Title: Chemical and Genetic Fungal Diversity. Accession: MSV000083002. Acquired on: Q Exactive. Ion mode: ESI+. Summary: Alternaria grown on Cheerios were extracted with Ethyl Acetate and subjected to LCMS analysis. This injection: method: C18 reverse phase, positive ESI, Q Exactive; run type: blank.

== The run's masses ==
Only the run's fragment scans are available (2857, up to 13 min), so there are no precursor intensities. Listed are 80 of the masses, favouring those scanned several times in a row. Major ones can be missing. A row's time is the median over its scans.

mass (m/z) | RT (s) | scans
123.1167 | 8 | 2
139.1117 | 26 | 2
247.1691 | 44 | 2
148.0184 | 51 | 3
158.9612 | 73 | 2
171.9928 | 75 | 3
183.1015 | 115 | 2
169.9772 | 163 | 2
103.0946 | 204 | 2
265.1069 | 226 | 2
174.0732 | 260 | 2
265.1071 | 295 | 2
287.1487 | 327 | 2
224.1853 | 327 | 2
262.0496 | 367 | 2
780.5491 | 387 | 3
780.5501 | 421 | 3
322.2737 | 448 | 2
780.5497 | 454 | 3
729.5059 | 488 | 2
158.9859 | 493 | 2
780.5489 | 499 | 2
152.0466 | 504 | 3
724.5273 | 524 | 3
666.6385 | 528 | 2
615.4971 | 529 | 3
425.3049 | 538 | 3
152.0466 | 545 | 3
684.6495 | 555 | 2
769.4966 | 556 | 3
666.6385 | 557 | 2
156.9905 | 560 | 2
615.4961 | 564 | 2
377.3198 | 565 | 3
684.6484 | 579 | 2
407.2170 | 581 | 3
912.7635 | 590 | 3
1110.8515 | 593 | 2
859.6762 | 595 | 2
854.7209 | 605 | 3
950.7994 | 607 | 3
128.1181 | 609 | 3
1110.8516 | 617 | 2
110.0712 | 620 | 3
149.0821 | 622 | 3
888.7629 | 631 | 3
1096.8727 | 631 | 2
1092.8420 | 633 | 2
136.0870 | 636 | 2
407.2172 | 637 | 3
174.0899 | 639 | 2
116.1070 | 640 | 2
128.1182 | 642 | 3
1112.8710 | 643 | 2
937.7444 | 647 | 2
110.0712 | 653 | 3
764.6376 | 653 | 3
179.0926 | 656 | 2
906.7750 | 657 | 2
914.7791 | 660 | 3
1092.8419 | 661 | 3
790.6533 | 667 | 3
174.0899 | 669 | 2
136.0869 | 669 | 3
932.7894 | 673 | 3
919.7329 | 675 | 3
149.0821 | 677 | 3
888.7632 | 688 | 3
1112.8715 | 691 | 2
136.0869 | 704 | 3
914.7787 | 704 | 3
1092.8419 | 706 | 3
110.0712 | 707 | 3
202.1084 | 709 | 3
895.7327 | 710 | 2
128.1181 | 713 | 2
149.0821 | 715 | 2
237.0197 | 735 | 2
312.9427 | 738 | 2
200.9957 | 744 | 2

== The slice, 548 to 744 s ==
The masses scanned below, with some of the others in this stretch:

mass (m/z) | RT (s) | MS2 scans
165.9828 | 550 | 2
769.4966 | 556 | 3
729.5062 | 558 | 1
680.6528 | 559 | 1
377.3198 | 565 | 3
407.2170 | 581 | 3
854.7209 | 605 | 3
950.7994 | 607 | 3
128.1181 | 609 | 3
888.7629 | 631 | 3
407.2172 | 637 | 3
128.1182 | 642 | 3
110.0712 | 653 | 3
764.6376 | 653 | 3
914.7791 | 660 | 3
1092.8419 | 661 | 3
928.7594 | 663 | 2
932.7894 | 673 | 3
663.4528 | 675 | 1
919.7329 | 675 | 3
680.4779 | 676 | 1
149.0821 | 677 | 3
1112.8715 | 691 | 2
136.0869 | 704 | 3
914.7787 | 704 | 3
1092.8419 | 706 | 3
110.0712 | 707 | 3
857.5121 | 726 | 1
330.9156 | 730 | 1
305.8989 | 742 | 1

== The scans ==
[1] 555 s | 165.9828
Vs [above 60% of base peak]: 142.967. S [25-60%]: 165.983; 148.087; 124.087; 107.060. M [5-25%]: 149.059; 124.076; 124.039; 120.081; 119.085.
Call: Unknown.

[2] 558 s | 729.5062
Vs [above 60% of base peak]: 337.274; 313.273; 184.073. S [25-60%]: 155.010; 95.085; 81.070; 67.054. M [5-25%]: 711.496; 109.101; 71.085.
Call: Losses from the precursor: H2O to 711.496. By mass alone: 109.101 C8H13+, 95.085 C7H11+, 81.070 C6H9+, 71.085 C5H11+, 67.054 C5H7+.

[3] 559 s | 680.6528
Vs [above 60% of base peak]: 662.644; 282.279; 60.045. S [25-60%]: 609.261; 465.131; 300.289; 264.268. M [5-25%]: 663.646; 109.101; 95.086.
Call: Likely formula C43H85NO4 ([M+H]+, ion C43H86NO4+). (p = 0.93)

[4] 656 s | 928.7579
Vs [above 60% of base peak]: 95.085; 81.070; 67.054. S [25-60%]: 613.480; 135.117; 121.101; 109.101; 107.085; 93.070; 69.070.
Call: Composition C55H103NNaO8+; not identified further. Another ion of the same compound would help confirm this. (p = 0.91)

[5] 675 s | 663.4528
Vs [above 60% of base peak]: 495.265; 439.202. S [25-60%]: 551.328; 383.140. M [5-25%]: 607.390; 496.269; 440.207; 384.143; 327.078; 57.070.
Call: Composition C42H64O4P+; not identified further. (p = 0.95)

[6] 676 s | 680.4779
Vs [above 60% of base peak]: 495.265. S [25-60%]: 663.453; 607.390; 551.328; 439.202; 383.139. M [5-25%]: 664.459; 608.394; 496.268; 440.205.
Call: Losses from the precursor: NH3 to 663.453. Likely Tris(2,4-di-tert-butylphenyl)phosphate, CC(C)(C)c1ccc(OP(=O)(Oc2ccc(C(C)(C)C)cc2C(C)(C)C)Oc2ccc(C(C)(C)C)cc2C(C)(C)C)c(C(C)(C)C)c1 (C42H63O4P, [M+NH4]+). (p = 0.86). Class: Organic phosphoric acids and derivatives.
Ranked candidates for C42H63O4P [M+NH4]+: Tris(2,4-di-tert-butylphenyl)phosphate, CC(C)(C)c1ccc(OP(=O)(Oc2ccc(C(C)(C)C)cc2C(C)(C)C)Oc2ccc(C(C)(C)C)cc2C(C)(C)C)c(C(C)(C)C)c1 (86%) | something else (14%)

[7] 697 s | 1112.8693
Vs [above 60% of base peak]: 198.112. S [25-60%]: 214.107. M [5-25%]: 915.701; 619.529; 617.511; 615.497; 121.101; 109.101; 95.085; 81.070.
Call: By mass alone: 121.101 C9H13+, 109.101 C8H13+, 95.085 C7H11+, 81.070 C6H9+.

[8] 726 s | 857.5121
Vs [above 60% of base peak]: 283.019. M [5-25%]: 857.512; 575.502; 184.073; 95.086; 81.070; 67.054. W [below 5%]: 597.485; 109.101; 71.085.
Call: Likely formula C43H79O13P ([M+Na]+, ion C43H79NaO13P+). (p = 0.97)

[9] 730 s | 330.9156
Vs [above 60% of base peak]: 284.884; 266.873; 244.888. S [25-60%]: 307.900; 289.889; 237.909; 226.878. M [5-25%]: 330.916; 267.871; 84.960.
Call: Reads as inorganic or metal-containing ion. (p = 0.80)

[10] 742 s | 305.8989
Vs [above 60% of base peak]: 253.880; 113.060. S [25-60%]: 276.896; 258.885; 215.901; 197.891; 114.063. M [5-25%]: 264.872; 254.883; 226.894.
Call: Reads as inorganic or metal-containing ion. (p = 0.65)

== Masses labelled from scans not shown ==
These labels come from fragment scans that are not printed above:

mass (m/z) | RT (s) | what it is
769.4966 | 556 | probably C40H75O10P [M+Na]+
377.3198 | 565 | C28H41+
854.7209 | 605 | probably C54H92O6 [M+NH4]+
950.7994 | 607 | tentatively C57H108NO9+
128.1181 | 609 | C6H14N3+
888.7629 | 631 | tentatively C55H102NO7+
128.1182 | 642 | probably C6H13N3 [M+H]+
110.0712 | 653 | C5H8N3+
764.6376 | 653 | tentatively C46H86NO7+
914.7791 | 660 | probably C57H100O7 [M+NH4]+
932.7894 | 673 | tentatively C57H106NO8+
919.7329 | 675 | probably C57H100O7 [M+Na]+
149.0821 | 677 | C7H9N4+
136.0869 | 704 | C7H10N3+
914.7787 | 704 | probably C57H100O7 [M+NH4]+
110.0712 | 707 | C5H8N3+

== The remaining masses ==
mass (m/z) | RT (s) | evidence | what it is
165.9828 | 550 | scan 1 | unlabelled
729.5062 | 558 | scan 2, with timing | probably [M+H-H2O]+ of the molecule that gives 769.4966 (C40H75O10P)
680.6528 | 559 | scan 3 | probably C43H85NO4 [M+H]+
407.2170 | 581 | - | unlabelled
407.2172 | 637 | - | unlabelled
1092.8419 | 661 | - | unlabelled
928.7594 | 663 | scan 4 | probably C55H103NNaO8+
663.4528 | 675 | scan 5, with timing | probably [M+H]+ of the molecule that gives 680.4779 (likely Tris(2,4-di-tert-butylphenyl)phosphate), usually a lab contaminant
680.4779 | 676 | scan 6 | likely Tris(2,4-di-tert-butylphenyl)phosphate, C42H63O4P [M+NH4]+, usually a lab contaminant
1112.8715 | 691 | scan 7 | unlabelled
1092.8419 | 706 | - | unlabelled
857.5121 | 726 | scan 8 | probably C43H79O13P [M+Na]+
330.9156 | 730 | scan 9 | probably an inorganic or metal-containing ion
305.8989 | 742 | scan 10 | probably an inorganic or metal-containing ion

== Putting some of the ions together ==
- At 556 s, 2 masses probably come from one molecule, C40H75O10P: 769.4966 [M+Na]+ and 729.5062 [M+H-H2O]+.
- At 676 s, 2 masses probably come from one molecule, likely Tris(2,4-di-tert-butylphenyl)phosphate (C42H63O4P), usually a lab contaminant: 680.4779 [M+NH4]+ and 663.4528 [M+H]+.